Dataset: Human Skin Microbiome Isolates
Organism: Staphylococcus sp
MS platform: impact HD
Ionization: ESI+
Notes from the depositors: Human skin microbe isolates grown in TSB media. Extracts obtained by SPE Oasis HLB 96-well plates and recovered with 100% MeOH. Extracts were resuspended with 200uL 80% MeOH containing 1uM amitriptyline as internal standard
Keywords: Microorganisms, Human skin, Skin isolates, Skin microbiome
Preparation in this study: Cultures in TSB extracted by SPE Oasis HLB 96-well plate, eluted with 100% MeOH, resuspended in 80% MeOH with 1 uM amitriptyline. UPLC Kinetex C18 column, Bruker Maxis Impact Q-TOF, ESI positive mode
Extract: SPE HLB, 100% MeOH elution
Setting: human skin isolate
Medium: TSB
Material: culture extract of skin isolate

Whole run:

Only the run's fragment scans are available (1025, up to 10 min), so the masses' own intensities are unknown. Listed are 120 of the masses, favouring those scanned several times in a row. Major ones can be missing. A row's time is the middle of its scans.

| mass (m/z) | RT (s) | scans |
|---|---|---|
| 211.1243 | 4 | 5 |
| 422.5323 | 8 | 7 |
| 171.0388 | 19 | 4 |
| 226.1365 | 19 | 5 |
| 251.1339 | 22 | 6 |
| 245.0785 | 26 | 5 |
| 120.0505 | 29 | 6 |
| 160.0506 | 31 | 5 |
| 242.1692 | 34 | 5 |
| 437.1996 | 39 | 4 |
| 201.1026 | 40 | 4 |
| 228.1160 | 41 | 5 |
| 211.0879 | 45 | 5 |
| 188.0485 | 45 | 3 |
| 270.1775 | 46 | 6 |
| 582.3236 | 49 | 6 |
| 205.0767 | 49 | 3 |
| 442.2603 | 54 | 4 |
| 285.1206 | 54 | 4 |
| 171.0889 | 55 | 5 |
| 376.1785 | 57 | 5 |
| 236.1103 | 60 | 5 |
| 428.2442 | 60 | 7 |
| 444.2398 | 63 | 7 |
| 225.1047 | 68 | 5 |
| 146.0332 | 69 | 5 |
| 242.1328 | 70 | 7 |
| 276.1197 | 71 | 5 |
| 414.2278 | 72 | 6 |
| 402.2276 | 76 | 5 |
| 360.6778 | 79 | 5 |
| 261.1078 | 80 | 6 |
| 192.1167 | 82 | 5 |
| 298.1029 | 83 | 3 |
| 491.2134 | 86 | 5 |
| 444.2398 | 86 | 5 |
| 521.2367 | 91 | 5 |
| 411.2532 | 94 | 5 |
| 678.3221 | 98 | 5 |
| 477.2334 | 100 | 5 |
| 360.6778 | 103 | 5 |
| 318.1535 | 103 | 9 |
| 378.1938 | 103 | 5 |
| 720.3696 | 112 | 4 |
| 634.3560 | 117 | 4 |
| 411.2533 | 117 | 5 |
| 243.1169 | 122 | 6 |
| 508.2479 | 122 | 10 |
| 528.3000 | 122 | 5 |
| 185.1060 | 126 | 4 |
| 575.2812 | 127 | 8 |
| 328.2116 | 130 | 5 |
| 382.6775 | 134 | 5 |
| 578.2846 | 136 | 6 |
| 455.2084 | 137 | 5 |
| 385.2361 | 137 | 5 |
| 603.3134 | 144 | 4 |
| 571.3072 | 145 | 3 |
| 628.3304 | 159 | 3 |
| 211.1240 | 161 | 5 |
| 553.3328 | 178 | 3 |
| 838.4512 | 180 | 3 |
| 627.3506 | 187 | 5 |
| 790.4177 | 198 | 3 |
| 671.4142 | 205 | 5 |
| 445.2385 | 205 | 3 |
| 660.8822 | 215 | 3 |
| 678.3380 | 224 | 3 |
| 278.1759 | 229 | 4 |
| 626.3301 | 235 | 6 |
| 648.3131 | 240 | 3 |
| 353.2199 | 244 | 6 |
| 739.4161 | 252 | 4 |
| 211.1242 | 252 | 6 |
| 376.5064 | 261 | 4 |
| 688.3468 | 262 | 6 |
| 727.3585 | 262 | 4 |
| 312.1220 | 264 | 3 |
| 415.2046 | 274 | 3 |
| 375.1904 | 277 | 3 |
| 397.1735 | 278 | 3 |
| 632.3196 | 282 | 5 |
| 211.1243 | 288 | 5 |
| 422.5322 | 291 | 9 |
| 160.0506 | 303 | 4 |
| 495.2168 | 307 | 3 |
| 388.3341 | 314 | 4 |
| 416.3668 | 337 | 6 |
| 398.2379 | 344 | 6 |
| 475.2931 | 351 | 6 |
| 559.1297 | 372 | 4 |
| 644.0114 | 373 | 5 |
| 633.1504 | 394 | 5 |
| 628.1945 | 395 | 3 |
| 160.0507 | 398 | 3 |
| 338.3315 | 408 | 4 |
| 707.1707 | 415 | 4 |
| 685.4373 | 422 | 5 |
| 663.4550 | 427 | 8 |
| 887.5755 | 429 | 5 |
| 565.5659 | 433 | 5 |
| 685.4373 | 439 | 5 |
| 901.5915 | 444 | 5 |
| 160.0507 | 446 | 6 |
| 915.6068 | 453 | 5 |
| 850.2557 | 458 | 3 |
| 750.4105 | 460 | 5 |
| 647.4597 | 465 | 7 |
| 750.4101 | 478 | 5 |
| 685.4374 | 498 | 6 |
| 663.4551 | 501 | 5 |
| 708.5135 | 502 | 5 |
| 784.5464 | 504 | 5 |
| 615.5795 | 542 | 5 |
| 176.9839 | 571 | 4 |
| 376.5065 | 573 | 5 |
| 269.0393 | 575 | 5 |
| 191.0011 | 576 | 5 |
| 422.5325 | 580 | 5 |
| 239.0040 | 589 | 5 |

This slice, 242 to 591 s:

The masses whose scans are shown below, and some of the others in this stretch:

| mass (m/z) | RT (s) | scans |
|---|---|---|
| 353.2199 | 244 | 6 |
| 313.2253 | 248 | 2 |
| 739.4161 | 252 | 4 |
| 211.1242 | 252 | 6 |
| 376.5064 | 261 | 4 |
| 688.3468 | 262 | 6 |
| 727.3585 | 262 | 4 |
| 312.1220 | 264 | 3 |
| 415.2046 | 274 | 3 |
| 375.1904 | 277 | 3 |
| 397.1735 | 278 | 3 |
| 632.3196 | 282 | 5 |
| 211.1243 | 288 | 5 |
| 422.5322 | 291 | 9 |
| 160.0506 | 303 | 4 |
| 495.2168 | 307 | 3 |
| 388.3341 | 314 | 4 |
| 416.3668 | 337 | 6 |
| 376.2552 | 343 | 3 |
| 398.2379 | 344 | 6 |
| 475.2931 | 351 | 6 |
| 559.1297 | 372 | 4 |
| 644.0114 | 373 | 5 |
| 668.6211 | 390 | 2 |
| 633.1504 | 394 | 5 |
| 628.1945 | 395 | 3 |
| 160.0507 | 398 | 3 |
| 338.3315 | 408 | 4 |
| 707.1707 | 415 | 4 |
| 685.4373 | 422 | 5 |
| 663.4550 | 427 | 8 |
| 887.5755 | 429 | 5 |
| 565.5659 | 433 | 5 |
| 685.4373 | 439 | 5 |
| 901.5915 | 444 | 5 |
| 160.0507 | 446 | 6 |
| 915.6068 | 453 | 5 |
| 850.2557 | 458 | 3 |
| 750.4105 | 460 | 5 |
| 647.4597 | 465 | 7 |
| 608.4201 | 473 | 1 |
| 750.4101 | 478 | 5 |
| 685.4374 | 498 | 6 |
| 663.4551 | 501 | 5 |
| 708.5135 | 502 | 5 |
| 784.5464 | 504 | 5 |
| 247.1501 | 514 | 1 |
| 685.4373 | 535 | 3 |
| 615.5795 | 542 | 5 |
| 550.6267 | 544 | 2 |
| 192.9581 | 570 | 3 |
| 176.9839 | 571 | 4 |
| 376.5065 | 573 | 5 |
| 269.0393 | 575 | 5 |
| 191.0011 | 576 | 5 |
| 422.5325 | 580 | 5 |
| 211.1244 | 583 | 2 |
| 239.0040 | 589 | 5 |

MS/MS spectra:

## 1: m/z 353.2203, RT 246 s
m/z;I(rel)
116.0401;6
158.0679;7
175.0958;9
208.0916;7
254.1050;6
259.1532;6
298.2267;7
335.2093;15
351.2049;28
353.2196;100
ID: Precursor loses H2O to 335.2093.

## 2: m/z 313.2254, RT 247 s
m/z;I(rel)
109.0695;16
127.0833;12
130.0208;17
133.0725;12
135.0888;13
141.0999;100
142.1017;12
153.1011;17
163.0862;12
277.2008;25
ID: No confident match or formula.

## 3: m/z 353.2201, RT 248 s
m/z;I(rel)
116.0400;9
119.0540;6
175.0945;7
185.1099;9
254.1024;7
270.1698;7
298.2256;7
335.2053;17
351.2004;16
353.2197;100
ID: Unassigned.

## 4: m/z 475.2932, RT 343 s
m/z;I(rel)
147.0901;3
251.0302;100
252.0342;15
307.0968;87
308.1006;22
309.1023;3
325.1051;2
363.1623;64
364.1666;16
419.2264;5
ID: Best ion formula, uncertain: C26H35N8O+. Another ion of the same compound would help confirm this. Some main peaks are unassigned, so the spectrum may be mixed.

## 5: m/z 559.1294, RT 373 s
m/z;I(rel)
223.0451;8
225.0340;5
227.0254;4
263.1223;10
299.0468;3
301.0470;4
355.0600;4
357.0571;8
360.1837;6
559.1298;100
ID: Best ion formula, uncertain: C26H25ClN6NaO3S+. A better scan would help confirm this. Confidence 0.69.
Peaks: 559.1298 = C26H25ClN6NaO3S+ precursor; 360.1837 = C23H24N2O2+•
Ranked candidates for C26H25ClN6O3S [M+Na]+: N#CCCN(C1CCCC1)S(=O)(=O)c1ccc(Nc2ncc3c(n2)-c2ccc(Cl)cc2NC(=O)C3)cc1, p=8%; [C-]#[N+]CCN(C1CCCC1)S(=O)(=O)c1ccc(Nc2ncc3c(n2)-c2ccc(Cl)cc2NC(=O)C3)cc1, p=3%; not listed, p=89%

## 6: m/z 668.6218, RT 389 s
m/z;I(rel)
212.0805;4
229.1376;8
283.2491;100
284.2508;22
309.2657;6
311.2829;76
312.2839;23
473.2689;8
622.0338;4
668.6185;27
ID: Best ion formula, uncertain: C41H82NO5+. A better scan would help confirm this.

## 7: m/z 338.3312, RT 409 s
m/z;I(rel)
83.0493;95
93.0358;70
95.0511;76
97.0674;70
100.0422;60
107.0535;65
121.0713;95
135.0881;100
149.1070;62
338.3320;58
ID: Fragments with one fitting formula: 83.0493 C5H7O+.

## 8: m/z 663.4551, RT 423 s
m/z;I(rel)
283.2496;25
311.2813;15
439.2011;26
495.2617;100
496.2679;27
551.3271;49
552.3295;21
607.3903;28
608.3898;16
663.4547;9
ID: The ion is C42H64O4P+. A better scan would help confirm this.

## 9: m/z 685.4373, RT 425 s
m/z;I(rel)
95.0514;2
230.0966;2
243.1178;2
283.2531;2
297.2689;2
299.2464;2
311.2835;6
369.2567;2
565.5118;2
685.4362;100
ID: Best ion formula, uncertain: C37H67O7P2+. A better scan would help confirm this.

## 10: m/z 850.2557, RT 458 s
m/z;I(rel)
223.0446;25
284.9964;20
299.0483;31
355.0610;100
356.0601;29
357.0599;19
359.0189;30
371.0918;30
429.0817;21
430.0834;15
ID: Best ion formula, uncertain: C42H44NO18+. Another ion of the same compound would help confirm this. Confidence 0.78.
Peaks: 430.0834 = C13H20NO15+; 429.0817 = C21H17O10+; 371.0918 = C23H15O5+; 357.0599 = C18H13O8+; 356.0601 = C14H14NO10+; 284.9964 = C6H7NO12+•; 223.0446 = C7H11O8+

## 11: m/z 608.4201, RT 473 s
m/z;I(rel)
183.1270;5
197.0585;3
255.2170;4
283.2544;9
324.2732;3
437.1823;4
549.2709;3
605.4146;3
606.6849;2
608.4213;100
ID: Best ion formula, uncertain: C31H64NO6P2+. A better scan would help confirm this.

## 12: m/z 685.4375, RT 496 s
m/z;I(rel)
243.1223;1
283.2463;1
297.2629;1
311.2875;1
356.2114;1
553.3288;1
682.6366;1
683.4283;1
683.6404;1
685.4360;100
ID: The ion is C42H63NaO4P+. Another ion of the same compound would help confirm this.

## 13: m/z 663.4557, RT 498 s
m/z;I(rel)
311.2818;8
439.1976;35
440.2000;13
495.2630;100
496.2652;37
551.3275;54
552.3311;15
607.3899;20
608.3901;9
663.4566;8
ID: [M+H]+ of Tris(2,4-di-tert-butylphenyl)phosphate (C42H63O4P); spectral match. CC(C)(C)c1ccc(OP(=O)(Oc2ccc(C(C)(C)C)cc2C(C)(C)C)Oc2ccc(C(C)(C)C)cc2C(C)(C)C)c(C(C)(C)C)c1 No standard was run, so an isomer is possible.
Peaks: 663.4566 = C42H64O4P+ precursor; 607.3899 = C38H56O4P+; 551.3275 = C34H48O4P+

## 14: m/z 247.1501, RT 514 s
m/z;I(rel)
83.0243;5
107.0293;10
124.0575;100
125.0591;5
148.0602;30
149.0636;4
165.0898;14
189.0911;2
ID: Unassigned.

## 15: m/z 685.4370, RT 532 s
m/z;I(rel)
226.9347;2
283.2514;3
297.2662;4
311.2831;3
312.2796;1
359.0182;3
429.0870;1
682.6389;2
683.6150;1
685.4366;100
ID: The ion is C42H63NaO4P+. Another ion of the same compound would help confirm this.

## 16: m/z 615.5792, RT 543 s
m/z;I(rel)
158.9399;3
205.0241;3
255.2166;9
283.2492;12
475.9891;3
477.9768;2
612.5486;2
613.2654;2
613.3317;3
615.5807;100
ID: Reads as inorganic or metal-containing ion. A better scan would help confirm this. Confidence 0.78.

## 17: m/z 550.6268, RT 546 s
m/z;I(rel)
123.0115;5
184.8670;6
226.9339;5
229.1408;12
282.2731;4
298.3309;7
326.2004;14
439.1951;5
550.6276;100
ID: Reads as inorganic or metal-containing ion. A better scan would help confirm this. Confidence 0.78.

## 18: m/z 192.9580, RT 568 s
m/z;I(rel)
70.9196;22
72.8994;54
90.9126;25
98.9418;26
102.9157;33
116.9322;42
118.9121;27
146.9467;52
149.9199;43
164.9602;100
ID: Reads as inorganic or metal-containing ion. Confidence 0.80.

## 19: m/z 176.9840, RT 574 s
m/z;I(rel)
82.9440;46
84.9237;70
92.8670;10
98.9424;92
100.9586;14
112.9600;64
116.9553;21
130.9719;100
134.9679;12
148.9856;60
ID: Reads as inorganic or metal-containing ion. Confidence 0.80.

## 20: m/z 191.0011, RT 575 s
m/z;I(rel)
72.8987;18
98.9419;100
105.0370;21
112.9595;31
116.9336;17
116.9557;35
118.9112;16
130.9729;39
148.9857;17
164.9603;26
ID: Reads as inorganic or metal-containing ion. Confidence 0.80.

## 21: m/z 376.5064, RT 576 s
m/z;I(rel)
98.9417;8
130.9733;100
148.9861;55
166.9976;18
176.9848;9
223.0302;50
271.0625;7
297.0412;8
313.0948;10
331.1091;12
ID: Reads as inorganic or metal-containing ion. A better scan would help confirm this. Confidence 0.77.

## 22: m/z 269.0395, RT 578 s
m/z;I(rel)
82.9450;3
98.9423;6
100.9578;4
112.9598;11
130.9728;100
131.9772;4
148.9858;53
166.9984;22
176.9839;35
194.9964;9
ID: Reads as inorganic or metal-containing ion. Confidence 0.80.

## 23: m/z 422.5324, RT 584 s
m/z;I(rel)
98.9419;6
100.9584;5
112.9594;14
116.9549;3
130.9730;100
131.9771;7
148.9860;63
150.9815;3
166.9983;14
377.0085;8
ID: Reads as inorganic or metal-containing ion. Confidence 0.80.

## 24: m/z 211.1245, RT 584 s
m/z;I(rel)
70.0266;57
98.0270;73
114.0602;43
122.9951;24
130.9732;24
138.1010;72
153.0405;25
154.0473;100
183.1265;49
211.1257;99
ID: Unassigned.

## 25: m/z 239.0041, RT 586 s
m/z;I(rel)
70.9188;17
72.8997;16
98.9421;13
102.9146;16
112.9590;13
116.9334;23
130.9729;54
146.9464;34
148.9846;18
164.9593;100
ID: Reads as inorganic or metal-containing ion. Confidence 0.80.

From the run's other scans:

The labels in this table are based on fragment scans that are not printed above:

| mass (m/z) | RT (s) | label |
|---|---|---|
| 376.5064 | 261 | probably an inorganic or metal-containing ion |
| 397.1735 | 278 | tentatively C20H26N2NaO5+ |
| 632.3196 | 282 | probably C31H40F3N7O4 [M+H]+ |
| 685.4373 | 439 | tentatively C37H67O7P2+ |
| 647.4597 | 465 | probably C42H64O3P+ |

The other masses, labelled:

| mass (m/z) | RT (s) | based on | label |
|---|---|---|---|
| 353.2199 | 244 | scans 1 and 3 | no label |
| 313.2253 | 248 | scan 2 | no label |
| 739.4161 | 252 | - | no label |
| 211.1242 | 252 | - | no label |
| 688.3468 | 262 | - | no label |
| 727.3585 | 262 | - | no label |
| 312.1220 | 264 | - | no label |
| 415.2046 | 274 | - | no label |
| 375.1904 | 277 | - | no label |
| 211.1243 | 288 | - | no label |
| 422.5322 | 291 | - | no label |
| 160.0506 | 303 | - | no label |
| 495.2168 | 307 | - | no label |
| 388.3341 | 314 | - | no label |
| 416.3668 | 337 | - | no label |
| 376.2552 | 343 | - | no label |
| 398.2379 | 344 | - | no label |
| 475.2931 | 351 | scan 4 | tentatively C26H35N8O+ (the spectrum may be mixed) |
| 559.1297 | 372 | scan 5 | tentatively C26H25ClN6NaO3S+ |
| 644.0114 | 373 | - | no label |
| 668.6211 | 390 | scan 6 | tentatively C41H82NO5+ |
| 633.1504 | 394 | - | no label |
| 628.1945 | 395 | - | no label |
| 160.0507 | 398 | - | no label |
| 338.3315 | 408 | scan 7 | no label |
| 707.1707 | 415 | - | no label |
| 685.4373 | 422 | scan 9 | tentatively C37H67O7P2+ |
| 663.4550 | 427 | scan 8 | probably C42H64O4P+ |
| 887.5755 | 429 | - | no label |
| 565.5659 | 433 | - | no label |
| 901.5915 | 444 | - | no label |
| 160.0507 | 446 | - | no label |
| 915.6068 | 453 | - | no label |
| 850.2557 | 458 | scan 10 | tentatively C42H44NO18+ |
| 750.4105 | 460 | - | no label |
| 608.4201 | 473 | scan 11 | tentatively C31H64NO6P2+ |
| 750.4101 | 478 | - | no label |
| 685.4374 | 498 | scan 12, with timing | probably [M+Na]+ of the molecule that gives 663.4551 (putatively Tris(2,4-di-tert-butylphenyl)phosphate), usually a lab contaminant |
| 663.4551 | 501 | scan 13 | putatively Tris(2,4-di-tert-butylphenyl)phosphate, C42H63O4P [M+H]+, usually a lab contaminant |
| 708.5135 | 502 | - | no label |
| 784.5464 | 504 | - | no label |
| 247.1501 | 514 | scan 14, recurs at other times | no label (perhaps background, or a peak's tail) |
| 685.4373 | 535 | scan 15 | probably C42H63NaO4P+ |
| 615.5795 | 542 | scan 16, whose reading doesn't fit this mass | no label |
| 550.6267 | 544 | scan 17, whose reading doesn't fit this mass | no label |
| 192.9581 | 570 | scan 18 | probably an inorganic or metal-containing ion |
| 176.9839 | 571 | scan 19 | probably an inorganic or metal-containing ion |
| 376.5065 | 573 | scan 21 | probably an inorganic or metal-containing ion |
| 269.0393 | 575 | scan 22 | probably an inorganic or metal-containing ion |
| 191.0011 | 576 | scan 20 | probably an inorganic or metal-containing ion |
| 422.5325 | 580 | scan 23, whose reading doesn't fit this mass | no label |
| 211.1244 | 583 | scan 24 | no label |
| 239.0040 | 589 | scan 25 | probably an inorganic or metal-containing ion |

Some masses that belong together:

- At 501 s, 2 masses probably come from one molecule, putatively Tris(2,4-di-tert-butylphenyl)phosphate (C42H63O4P), usually a lab contaminant: 663.4551 [M+H]+ and 685.4374 [M+Na]+.